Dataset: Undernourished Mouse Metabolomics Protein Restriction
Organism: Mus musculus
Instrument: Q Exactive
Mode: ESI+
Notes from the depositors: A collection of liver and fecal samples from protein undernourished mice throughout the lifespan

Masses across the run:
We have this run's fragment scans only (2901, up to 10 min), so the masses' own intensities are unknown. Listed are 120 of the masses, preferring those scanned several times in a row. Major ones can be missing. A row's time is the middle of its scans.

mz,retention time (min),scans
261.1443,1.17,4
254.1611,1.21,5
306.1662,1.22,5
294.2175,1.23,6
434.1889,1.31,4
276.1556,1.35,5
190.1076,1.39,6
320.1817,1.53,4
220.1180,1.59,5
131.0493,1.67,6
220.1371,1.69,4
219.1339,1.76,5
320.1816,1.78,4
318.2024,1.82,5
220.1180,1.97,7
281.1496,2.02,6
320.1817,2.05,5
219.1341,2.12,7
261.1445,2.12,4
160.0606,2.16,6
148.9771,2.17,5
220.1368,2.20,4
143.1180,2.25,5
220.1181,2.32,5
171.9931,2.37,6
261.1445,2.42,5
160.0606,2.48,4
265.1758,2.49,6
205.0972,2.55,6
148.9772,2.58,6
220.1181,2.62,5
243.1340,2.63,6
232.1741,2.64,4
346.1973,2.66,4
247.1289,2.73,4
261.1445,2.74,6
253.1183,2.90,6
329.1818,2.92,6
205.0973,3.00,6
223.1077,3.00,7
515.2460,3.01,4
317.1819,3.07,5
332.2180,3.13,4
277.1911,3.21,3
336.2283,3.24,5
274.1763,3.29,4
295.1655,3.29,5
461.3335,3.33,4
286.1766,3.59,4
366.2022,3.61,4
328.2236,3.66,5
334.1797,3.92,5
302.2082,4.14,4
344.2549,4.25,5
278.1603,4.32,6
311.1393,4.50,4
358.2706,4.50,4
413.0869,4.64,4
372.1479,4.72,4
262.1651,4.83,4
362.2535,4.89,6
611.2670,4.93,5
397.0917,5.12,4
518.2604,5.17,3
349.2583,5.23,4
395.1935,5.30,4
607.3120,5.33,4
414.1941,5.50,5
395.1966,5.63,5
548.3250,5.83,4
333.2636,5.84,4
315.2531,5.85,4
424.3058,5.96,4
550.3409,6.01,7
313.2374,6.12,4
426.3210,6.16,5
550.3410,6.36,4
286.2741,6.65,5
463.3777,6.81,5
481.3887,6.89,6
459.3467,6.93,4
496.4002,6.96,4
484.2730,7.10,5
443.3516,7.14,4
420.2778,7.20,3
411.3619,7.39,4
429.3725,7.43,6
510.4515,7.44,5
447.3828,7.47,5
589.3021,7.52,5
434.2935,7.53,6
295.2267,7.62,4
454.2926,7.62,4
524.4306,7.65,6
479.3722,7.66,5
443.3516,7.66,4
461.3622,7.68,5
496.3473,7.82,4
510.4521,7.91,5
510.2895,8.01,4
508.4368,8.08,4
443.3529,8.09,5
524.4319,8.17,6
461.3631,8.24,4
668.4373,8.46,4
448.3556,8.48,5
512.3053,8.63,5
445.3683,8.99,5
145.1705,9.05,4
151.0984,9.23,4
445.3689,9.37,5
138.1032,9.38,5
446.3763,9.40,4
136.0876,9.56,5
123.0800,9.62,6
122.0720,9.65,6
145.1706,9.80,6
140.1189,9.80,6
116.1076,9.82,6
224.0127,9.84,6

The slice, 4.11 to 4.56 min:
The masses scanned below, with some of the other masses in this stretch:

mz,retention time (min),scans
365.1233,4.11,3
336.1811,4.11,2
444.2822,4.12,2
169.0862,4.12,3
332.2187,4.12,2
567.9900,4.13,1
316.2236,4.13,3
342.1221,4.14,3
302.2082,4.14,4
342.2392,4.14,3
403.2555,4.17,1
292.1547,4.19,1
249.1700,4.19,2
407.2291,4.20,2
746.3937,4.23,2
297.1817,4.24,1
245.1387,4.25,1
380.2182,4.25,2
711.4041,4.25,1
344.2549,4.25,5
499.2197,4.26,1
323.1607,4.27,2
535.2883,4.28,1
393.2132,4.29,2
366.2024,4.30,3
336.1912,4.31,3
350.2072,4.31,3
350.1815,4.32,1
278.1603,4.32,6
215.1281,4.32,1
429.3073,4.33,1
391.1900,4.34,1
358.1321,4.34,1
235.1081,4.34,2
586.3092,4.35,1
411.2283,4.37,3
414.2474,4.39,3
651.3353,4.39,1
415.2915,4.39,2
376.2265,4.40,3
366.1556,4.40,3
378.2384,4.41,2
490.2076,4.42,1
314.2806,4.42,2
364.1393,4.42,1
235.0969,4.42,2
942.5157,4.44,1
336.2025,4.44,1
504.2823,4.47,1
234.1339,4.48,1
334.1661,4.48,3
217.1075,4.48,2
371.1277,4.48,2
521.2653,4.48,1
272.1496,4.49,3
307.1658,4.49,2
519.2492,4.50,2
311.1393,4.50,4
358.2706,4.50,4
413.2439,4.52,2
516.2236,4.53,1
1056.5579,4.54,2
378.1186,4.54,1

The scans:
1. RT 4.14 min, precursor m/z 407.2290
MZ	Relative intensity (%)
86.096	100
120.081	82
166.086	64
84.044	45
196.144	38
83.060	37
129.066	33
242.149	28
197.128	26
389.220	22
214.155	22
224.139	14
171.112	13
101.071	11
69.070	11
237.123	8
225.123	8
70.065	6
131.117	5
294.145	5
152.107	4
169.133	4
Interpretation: Tentatively Gln-Leu-Phe, CC(C)CC(NC(=O)C(N)CCC(N)=O)C(=O)NC(Cc1ccccc1)C(=O)O or a related isomer (C20H30N4O5, [M+H]+). (p = 0.52).
Possible structures for C20H30N4O5 [M+H]+ (probability):
- Gln-Leu-Phe, CC(C)CC(NC(=O)C(N)CCC(N)=O)C(=O)NC(Cc1ccccc1)C(=O)O 0.22
- Gln-Ile-Phe, CCC(C)C(NC(=O)C(N)CCC(N)=O)C(=O)NC(Cc1ccccc1)C(=O)O 0.07
- not listed 0.71
Assigned peaks:
- 69.070 C5H9+
- 70.065 C4H8N+
- 83.060 C4H7N2+
- 84.044 C4H6NO+
- 86.096 C5H12N+
- 101.071 C4H9N2O+
- 120.081 C8H10N+
- 129.066 C5H9N2O2+
- 131.117 C6H15N2O+
- 152.107 C9H14NO+
- 166.086 C9H12NO2+
- 169.133 C9H17N2O+
- 171.112 C8H15N2O2+
- 196.144 C10H18N3O+
- 197.128 C10H17N2O2+
- 214.155 C10H20N3O2+
- 224.139 C11H18N3O2+
- 225.123 C11H17N2O3+
- 237.123 C12H17N2O3+
- 242.149 C11H20N3O3+
- 294.145 C14H20N3O4+
- 389.220 C20H29N4O4+

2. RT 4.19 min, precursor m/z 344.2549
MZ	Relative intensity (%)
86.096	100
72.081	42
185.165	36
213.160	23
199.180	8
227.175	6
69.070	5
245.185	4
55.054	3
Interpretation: C17H34N3O4+; most likely C17H33N3O4 as [M+H]+. No structure assigned. (p = 0.99).
Possible structures for C17H33N3O4 [M+H]+ (probability):
- Val-Ile-Ile, CCC(C)C(NC(=O)C(NC(=O)C(N)C(C)C)C(C)CC)C(=O)O 0.06
- Val-Ile-Leu, CCC(C)C(NC(=O)C(N)C(C)C)C(=O)NC(CC(C)C)C(=O)O 0.04
- Val-Leu-Ile, CCC(C)C(NC(=O)C(CC(C)C)NC(=O)C(N)C(C)C)C(=O)O 0.03
- not listed 0.87
Assigned peaks:
- 69.070 C5H9+
- 72.081 C4H10N+
- 86.096 C5H12N+
- 185.165 C10H21N2O+
- 199.180 C11H23N2O+
- 213.160 C11H21N2O2+
- 227.175 C12H23N2O2+

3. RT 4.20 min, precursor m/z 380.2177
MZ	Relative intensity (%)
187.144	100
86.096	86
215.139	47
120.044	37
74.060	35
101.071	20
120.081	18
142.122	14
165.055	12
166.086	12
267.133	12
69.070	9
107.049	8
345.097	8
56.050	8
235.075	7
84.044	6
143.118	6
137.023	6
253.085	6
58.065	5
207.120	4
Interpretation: Tentatively Thr-Ile-Phe, CCC(C)C(NC(=O)C(N)C(C)O)C(=O)NC(Cc1ccccc1)C(=O)O or a related isomer (C19H29N3O5, [M+H]+). (p = 0.53).
Assigned peaks:
- 56.050 C3H6N+
- 58.065 C3H8N+
- 69.070 C5H9+
- 74.060 C3H8NO+
- 84.044 C4H6NO+
- 86.096 C5H12N+
- 101.071 C4H9N2O+
- 107.049 C7H7O+
- 120.044 C7H6NO+
- 120.081 C8H10N+
- 137.023 C7H5O3+
- 142.122 C8H16NO+
- 143.118 C7H15N2O+
- 165.055 C9H9O3+
- 166.086 C9H12NO2+
- 187.144 C9H19N2O2+
- 215.139 C10H19N2O3+
- 267.133 C13H19N2O4+

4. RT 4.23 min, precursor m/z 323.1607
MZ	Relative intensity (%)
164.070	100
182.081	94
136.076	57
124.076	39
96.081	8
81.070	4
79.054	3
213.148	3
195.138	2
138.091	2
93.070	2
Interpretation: Best ion formula, uncertain: C16H23N2O5+. (p = 0.51).
Assigned peaks:
- 96.081 C6H10N+
- 124.076 C7H10NO+
- 136.076 C8H10NO+
- 164.070 C9H10NO2+
- 182.081 C9H12NO3+

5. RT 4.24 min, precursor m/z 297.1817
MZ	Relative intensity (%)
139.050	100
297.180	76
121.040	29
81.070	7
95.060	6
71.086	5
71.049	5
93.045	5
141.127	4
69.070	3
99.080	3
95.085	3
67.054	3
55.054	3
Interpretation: Best ion formula, uncertain: C15H25N2O4+. This spectrum alone may not be enough to confirm it. (p = 0.52).
Assigned peaks:
- 71.049 C4H7O+
- 71.086 C5H11+
- 81.070 C6H9+
- 93.045 C5H5N2+
- 95.060 C5H7N2+
- 121.040 C6H5N2O+
- 139.050 C6H7N2O2+
- 297.180 C15H25N2O4+ (precursor)

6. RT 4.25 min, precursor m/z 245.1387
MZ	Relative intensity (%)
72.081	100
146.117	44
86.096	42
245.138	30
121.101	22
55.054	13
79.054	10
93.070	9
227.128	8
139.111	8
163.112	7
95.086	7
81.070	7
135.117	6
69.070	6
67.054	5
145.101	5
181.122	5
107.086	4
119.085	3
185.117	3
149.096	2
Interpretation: By mass alone: 139.111 C9H15O+, 135.117 C10H15+, 121.101 C9H13+, 95.086 C7H11+, 93.070 C7H9+, 86.096 C5H12N+, 81.070 C6H9+, 79.054 C6H7+, 72.081 C4H10N+, 69.070 C5H9+, 55.054 C4H7+.

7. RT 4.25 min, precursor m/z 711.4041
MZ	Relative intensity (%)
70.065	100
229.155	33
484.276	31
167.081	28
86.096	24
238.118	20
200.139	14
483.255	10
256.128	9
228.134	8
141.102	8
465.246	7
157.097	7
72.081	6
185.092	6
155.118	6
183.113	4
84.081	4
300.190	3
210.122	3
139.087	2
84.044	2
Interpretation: By mass alone: 167.081 C8H11N2O2+, 157.097 C7H13N2O2+, 155.118 C8H15N2O+, 141.102 C7H13N2O+, 86.096 C5H12N+, 72.081 C4H10N+, 70.065 C4H8N+.

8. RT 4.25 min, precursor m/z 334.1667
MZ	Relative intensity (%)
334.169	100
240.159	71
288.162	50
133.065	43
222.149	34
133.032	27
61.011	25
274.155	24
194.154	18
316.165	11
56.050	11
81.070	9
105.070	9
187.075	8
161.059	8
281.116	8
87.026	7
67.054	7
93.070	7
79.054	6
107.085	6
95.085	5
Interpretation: By mass alone: 107.085 C8H11+, 105.070 C8H9+, 95.085 C7H11+, 93.070 C7H9+, 81.070 C6H9+, 79.054 C6H7+, 67.054 C5H7+, 56.050 C3H6N+.

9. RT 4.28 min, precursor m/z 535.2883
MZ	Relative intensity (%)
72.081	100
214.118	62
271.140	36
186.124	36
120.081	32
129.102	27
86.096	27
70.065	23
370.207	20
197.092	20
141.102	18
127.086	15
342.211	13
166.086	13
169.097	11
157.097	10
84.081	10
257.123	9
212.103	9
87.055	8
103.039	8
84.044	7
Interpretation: By mass alone: 169.097 C8H13N2O2+, 157.097 C7H13N2O2+, 141.102 C7H13N2O+, 129.102 C6H13N2O+, 120.081 C8H10N+, 103.039 C4H7O3+, 87.055 C3H7N2O+, 86.096 C5H12N+, 84.081 C5H10N+, 84.044 C4H6NO+, 72.081 C4H10N+, 70.065 C4H8N+.

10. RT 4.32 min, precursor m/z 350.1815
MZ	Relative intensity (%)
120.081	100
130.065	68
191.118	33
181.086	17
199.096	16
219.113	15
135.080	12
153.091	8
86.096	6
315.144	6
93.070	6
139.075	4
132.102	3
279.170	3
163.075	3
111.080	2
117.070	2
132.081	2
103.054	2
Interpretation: By mass alone: 135.080 C9H11O+, 130.065 C9H8N+, 120.081 C8H10N+, 93.070 C7H9+, 86.096 C5H12N+.

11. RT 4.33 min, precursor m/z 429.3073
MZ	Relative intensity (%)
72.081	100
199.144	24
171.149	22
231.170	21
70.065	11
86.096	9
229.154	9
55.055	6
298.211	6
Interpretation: C21H41N4O5+; most likely C21H40N4O5 as [M+H]+. No structure assigned. A better scan would help confirm this. (p = 0.93).
Assigned peaks:
- 55.055 C4H7+
- 70.065 C4H8N+
- 72.081 C4H10N+
- 86.096 C5H12N+
- 171.149 C9H19N2O+
- 199.144 C10H19N2O2+
- 229.154 C11H21N2O3+
- 231.170 C11H23N2O3+
- 298.211 C15H28N3O3+

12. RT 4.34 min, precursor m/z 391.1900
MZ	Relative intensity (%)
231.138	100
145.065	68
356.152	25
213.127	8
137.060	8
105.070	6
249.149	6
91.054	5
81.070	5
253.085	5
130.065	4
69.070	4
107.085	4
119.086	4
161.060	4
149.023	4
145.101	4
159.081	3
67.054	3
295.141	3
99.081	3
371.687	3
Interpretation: Precursor loses H2O + NH3 to 356.152. Ranked ion formulas (unconfirmed): C17H31N2O6S+, score 0.55. Top candidate: [M+H]+ of C17H30N2O6S. If C17H31N2O6S+: fragments: 356.152 C17H26NO5S+, 253.085 C8H17N2O5S+, 249.149 C15H21O3+, 231.138 C15H19O2+, 213.127 C15H17O+, 145.065 C10H9O+, 137.060 C8H9O2+, 130.065 C9H8N+, 105.070 C8H9+, 91.054 C7H7+, 81.070 C6H9+, 69.070 C5H9+.

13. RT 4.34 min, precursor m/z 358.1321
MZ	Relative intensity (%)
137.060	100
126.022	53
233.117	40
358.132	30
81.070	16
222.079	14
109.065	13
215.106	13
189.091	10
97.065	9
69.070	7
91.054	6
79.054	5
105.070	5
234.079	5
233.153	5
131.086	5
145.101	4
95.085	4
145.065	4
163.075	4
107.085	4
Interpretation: C16H24NO6S+; most likely C16H23NO6S as [M+H]+. No structure assigned. (p = 0.86).
Possible structures for C16H23NO6S [M+H]+ (probability):
- Cc1cc(O)cc2c1OC(C)(CCC(=O)NCCS(=O)(=O)O)CC2 (in silico) 0.18
- not listed 0.82
Assigned peaks:
- 69.070 C5H9+
- 79.054 C6H7+
- 81.070 C6H9+
- 91.054 C7H7+
- 95.085 C7H11+
- 97.065 C6H9O+
- 105.070 C8H9+
- 109.065 C7H9O+
- 126.022 C2H8NO3S+
- 131.086 C10H11+
- 137.060 C8H9O2+
- 145.065 C10H9O+
- 145.101 C11H13+
- 163.075 C10H11O2+
- 189.091 C12H13O2+
- 215.106 C14H15O2+
- 222.079 C8H16NO4S+
- 233.117 C14H17O3+
- 233.153 C15H21O2+
- 234.079 C9H16NO4S+
- 358.132 C16H24NO6S+ (precursor)

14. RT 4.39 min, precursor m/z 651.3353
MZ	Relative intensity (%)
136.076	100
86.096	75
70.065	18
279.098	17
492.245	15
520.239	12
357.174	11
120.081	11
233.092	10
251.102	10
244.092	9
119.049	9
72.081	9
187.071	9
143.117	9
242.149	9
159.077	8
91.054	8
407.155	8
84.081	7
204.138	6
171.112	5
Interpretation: C30H47N6O10+; most likely C30H46N6O10 as [M+H]+. No structure assigned. (p = 0.80).
Possible structures for C30H46N6O10 [M+H]+ (probability):
- CCC(C)C(NC(=O)C(CCC(N)=O)NC(=O)C(CC(=O)O)NC(=O)C(N)Cc1ccc(O)cc1)C(=O)NC(CC(C)C)C(=O)O 0.22
- CCC(C)C(NC(=O)C(CC(C)C)NC(=O)C(Cc1ccc(O)cc1)NC(=O)C(N)CC(N)=O)C(=O)NC(CCC(=O)O)C(=O)O 0.06
- CC(C)CC(NC(=O)C(Cc1ccc(O)cc1)NC(=O)C(N)C(C)C)C(=O)NC(CCC(=O)O)C(=O)NC(CCC(N)=O)C(=O)O 0.03
- not listed 0.69
Assigned peaks:
- 70.065 C4H8N+
- 72.081 C4H10N+
- 84.081 C5H10N+
- 86.096 C5H12N+
- 91.054 C7H7+
- 119.049 C8H7O+
- 120.081 C8H10N+
- 136.076 C8H10NO+
- 143.117 C7H15N2O+
- 159.077 C6H11N2O3+
- 171.112 C8H15N2O2+
- 187.071 C7H11N2O4+
- 204.138 C13H18NO+
- 233.092 C12H13N2O3+
- 242.149 C11H20N3O3+
- 244.092 C9H14N3O5+
- 251.102 C12H15N2O4+
- 407.155 C18H23N4O7+
- 492.245 C23H34N5O7+
- 520.239 C24H34N5O8+

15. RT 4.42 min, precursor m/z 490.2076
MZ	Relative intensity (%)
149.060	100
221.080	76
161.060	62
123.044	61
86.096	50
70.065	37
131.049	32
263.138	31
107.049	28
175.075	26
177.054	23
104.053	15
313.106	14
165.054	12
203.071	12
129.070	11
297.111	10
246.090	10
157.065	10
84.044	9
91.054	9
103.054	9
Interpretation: Ranked ion formulas (unconfirmed): C25H32NO9+, score 0.75. If C25H32NO9+: fragment formulas: 313.106 C18H17O5+, 297.111 C18H17O4+, 221.080 C12H13O4+, 203.071 C12H11O3+, 177.054 C10H9O3+, 175.075 C11H11O2+, 165.054 C9H9O3+, 161.060 C10H9O2+, 157.065 C11H9O+, 149.060 C9H9O2+, 131.049 C9H7O+, 129.070 C10H9+, 123.044 C7H7O2+, 107.049 C7H7O+, 103.054 C8H7+, 91.054 C7H7+.

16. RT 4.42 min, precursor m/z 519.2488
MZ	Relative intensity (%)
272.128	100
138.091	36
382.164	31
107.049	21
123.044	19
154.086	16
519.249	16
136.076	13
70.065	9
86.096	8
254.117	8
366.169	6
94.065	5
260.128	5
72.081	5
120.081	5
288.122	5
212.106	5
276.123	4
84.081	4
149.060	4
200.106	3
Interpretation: Best ion formula, uncertain: C30H35N2O6+. (p = 0.66).
Assigned peaks:
- 70.065 C4H8N+
- 72.081 C4H10N+
- 86.096 C5H12N+
- 94.065 C6H8N+
- 107.049 C7H7O+
- 120.081 C8H10N+
- 123.044 C7H7O2+
- 136.076 C8H10NO+
- 138.091 C8H12NO+
- 154.086 C8H12NO2+
- 212.106 C14H14NO+
- 254.117 C16H16NO2+
- 260.128 C15H18NO3+
- 272.128 C16H18NO3+
- 276.123 C15H18NO4+
- 288.122 C16H18NO4+
- 366.169 C22H24NO4+
- 382.164 C22H24NO5+
- 519.249 C30H35N2O6+ (precursor)

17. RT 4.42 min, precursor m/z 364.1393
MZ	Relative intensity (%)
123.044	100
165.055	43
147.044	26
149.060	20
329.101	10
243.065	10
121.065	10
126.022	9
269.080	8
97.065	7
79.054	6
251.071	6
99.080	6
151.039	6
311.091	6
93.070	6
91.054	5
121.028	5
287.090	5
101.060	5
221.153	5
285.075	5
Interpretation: Best ion formula, uncertain: C18H22NO7+. (p = 0.70).
Assigned peaks:
- 79.054 C6H7+
- 91.054 C7H7+
- 93.070 C7H9+
- 97.065 C6H9O+
- 99.080 C6H11O+
- 101.060 C5H9O2+
- 121.028 C7H5O2+
- 121.065 C8H9O+
- 123.044 C7H7O2+
- 147.044 C9H7O2+
- 149.060 C9H9O2+
- 151.039 C8H7O3+
- 165.055 C9H9O3+
- 243.065 C14H11O4+
- 251.071 C16H11O3+
- 269.080 C16H13O4+
- 285.075 C16H13O5+
- 287.090 C16H15O5+
- 311.091 C18H15O5+
- 329.101 C18H17O6+

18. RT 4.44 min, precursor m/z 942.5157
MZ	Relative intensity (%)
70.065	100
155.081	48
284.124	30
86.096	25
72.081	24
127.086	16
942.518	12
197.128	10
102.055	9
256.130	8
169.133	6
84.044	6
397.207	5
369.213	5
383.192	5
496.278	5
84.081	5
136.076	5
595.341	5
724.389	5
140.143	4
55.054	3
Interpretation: Best ion formula, uncertain: C42H72N9O15+. (p = 0.55).
Assigned peaks:
- 70.065 C4H8N+
- 72.081 C4H10N+
- 84.044 C4H6NO+
- 84.081 C5H10N+
- 86.096 C5H12N+
- 102.055 C4H8NO2+
- 127.086 C6H11N2O+
- 136.076 C8H10NO+
- 155.081 C7H11N2O2+
- 169.133 C9H17N2O+
- 197.128 C10H17N2O2+
- 284.124 C12H18N3O5+
- 942.518 C42H72N9O15+ (precursor)

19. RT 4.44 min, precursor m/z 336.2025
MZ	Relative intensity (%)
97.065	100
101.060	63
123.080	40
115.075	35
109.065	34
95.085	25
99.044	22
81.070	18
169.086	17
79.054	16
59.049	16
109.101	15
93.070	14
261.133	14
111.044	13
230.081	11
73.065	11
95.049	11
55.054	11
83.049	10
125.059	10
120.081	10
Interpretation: C15H30NO7+; most likely C15H26O7 as [M+NH4]+. No structure assigned. (p = 0.85).
Assigned peaks:
- 55.054 C4H7+
- 59.049 C3H7O+
- 73.065 C4H9O+
- 79.054 C6H7+
- 81.070 C6H9+
- 83.049 C5H7O+
- 93.070 C7H9+
- 95.049 C6H7O+
- 95.085 C7H11+
- 97.065 C6H9O+
- 99.044 C5H7O2+
- 101.060 C5H9O2+
- 109.065 C7H9O+
- 109.101 C8H13+
- 111.044 C6H7O2+
- 115.075 C6H11O2+
- 123.080 C8H11O+
- 125.059 C7H9O2+
- 169.086 C9H13O3+
- 261.133 C12H21O6+

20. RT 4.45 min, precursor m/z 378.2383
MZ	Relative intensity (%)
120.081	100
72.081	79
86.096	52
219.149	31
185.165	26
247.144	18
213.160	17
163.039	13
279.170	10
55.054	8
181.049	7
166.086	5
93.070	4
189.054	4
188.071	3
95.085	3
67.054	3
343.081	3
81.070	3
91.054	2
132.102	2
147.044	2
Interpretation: Tentatively Val-Phe-Ile, CCC(C)C(NC(=O)C(Cc1ccccc1)NC(=O)C(N)C(C)C)C(=O)O or a related isomer (C20H31N3O4, [M+H]+). (p = 0.52). Likely class: Polypeptides.
Assigned peaks:
- 55.054 C4H7+
- 72.081 C4H10N+
- 86.096 C5H12N+
- 120.081 C8H10N+
- 163.039 C9H7O3+
- 166.086 C9H12NO2+
- 181.049 C9H9O4+
- 185.165 C10H21N2O+
- 213.160 C11H21N2O2+
- 219.149 C13H19N2O+
- 247.144 C14H19N2O2+
- 279.170 C15H23N2O3+

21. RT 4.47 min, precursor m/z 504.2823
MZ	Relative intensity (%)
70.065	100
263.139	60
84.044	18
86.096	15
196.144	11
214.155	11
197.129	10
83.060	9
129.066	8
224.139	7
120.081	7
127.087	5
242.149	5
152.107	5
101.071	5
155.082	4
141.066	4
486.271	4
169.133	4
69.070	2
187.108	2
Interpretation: C25H38N5O6+; most likely C25H37N5O6 as [M+H]+. No structure assigned. (p = 0.88).
Possible structures for C25H37N5O6 [M+H]+ (probability):
- CCC(C)C(NC(=O)C(N)CCC(N)=O)C(=O)N1CCCC1C(=O)NC(Cc1ccccc1)C(=O)O (in silico) 0.15
- CC(C)CC(NC(=O)C(N)CCC(N)=O)C(=O)N1CCCC1C(=O)NC(Cc1ccccc1)C(=O)O (in silico) 0.03
- not listed 0.82
Assigned peaks:
- 70.065 C4H8N+
- 83.060 C4H7N2+
- 84.044 C4H6NO+
- 86.096 C5H12N+
- 101.071 C4H9N2O+
- 120.081 C8H10N+
- 127.087 C6H11N2O+
- 129.066 C5H9N2O2+
- 141.066 C6H9N2O2+
- 152.107 C9H14NO+
- 155.082 C7H11N2O2+
- 196.144 C10H18N3O+
- 197.129 C10H17N2O2+
- 214.155 C10H20N3O2+
- 224.139 C11H18N3O2+
- 242.149 C11H20N3O3+
- 263.139 C14H19N2O3+
- 486.271 C25H36N5O5+

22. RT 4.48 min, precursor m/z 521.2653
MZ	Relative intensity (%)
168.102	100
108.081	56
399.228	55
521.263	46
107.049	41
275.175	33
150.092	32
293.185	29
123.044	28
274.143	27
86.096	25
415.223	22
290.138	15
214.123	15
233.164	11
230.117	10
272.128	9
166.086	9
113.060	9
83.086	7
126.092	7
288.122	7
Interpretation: Best ion formula, uncertain: C30H37N2O6+. (p = 0.53).
Assigned peaks:
- 83.086 C6H11+
- 86.096 C5H12N+
- 107.049 C7H7O+
- 108.081 C7H10N+
- 113.060 C6H9O2+
- 123.044 C7H7O2+
- 126.092 C7H12NO+
- 150.092 C9H12NO+
- 166.086 C9H12NO2+
- 168.102 C9H14NO2+
- 214.123 C14H16NO+
- 230.117 C14H16NO2+
- 233.164 C14H21N2O+
- 272.128 C16H18NO3+
- 274.143 C16H20NO3+
- 275.175 C16H23N2O2+
- 288.122 C16H18NO4+
- 290.138 C16H20NO4+
- 293.185 C16H25N2O3+
- 399.228 C23H31N2O4+
- 415.223 C23H31N2O5+
- 521.263 C30H37N2O6+ (precursor)

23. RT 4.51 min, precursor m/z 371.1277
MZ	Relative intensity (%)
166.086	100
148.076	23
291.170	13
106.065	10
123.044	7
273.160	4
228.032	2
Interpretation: Best ion formula, uncertain: C16H23N2O6S+. This ion alone may not settle the call. (p = 0.79).
Assigned peaks:
- 106.065 C7H8N+
- 123.044 C7H7O2+
- 148.076 C9H10NO+
- 166.086 C9H12NO2+
- 291.170 C16H23N2O3+

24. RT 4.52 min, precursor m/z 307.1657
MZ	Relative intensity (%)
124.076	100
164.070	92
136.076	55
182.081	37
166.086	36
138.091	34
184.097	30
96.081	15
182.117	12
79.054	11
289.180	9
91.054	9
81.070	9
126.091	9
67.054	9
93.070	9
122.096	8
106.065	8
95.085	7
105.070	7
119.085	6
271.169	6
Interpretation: Best ion formula, uncertain: C16H23N2O4+. (p = 0.72).
Assigned peaks:
- 67.054 C5H7+
- 79.054 C6H7+
- 81.070 C6H9+
- 91.054 C7H7+
- 93.070 C7H9+
- 95.085 C7H11+
- 96.081 C6H10N+
- 105.070 C8H9+
- 106.065 C7H8N+
- 119.085 C9H11+
- 122.096 C8H12N+
- 124.076 C7H10NO+
- 126.091 C7H12NO+
- 136.076 C8H10NO+
- 138.091 C8H12NO+
- 164.070 C9H10NO2+
- 166.086 C9H12NO2+
- 182.081 C9H12NO3+
- 182.117 C10H16NO2+
- 184.097 C9H14NO3+

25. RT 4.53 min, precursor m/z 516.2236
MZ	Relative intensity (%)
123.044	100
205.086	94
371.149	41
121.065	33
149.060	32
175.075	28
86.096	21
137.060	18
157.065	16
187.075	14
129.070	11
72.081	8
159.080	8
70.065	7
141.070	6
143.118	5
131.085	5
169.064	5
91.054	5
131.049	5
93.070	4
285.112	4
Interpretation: Ranked ion formulas (unconfirmed): C27H34NO9+, score 0.77. If C27H34NO9+: peaks explained: 371.149 C21H23O6+, 285.112 C17H17O4+, 205.086 C12H13O3+, 187.075 C12H11O2+, 175.075 C11H11O2+, 169.064 C12H9O+, 159.080 C11H11O+, 157.065 C11H9O+, 149.060 C9H9O2+, 141.070 C11H9+, 137.060 C8H9O2+, 131.085 C10H11+, 131.049 C9H7O+, 129.070 C10H9+, 123.044 C7H7O2+, 121.065 C8H9O+, 93.070 C7H9+, 91.054 C7H7+.

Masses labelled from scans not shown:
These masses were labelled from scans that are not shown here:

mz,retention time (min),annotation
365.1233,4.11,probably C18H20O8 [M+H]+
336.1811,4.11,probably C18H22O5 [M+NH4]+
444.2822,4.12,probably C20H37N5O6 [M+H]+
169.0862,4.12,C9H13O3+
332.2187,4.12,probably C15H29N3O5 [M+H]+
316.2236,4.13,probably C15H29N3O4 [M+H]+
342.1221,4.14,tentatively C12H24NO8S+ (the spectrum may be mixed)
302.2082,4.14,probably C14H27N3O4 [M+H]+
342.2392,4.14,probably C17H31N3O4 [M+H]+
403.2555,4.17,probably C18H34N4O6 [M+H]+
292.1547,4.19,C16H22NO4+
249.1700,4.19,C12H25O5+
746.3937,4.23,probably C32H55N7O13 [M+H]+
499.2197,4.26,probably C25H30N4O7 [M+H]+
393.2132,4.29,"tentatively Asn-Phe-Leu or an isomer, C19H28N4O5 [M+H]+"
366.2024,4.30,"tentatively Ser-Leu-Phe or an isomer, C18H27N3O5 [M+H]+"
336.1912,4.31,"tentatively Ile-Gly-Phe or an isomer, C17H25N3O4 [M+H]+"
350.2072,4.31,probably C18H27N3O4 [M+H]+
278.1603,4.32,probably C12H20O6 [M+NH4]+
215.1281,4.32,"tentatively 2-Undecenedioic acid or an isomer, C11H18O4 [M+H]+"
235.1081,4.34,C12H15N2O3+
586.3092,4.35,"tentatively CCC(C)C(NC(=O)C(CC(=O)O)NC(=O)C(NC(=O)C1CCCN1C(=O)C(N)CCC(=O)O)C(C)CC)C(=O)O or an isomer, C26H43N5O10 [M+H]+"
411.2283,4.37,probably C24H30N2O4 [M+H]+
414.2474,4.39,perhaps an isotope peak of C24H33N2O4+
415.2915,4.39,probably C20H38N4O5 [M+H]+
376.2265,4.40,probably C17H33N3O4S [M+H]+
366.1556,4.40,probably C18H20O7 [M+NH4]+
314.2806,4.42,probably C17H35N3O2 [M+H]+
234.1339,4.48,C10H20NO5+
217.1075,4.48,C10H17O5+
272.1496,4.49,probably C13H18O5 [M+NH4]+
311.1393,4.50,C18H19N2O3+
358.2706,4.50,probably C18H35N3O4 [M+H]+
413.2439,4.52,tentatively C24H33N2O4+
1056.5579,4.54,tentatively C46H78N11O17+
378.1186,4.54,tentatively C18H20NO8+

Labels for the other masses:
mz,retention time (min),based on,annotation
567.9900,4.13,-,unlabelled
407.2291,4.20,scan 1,"tentatively Gln-Leu-Phe or an isomer, C20H30N4O5 [M+H]+"
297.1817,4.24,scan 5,tentatively C15H25N2O4+
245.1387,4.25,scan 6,unlabelled
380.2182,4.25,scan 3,"tentatively Thr-Ile-Phe or an isomer, C19H29N3O5 [M+H]+"
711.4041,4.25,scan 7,unlabelled
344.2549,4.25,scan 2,probably C17H33N3O4 [M+H]+
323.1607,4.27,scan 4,tentatively C16H23N2O5+
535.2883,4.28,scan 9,unlabelled
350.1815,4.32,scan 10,unlabelled
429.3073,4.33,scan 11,probably C21H40N4O5 [M+H]+
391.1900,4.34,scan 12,unlabelled
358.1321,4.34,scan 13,probably C16H23NO6S [M+H]+
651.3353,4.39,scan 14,probably C30H46N6O10 [M+H]+
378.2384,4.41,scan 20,"tentatively Val-Phe-Ile or an isomer, C20H31N3O4 [M+H]+"
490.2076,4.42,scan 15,unlabelled
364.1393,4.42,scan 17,tentatively C18H22NO7+
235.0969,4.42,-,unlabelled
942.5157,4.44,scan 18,tentatively C42H72N9O15+
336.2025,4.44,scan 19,probably C15H26O7 [M+NH4]+
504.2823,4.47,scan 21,probably C25H37N5O6 [M+H]+
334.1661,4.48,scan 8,unlabelled
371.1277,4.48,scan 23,tentatively C16H23N2O6S+
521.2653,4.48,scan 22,tentatively C30H37N2O6+
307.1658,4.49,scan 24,tentatively C16H23N2O4+
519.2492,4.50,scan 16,tentatively C30H35N2O6+
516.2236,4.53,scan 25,unlabelled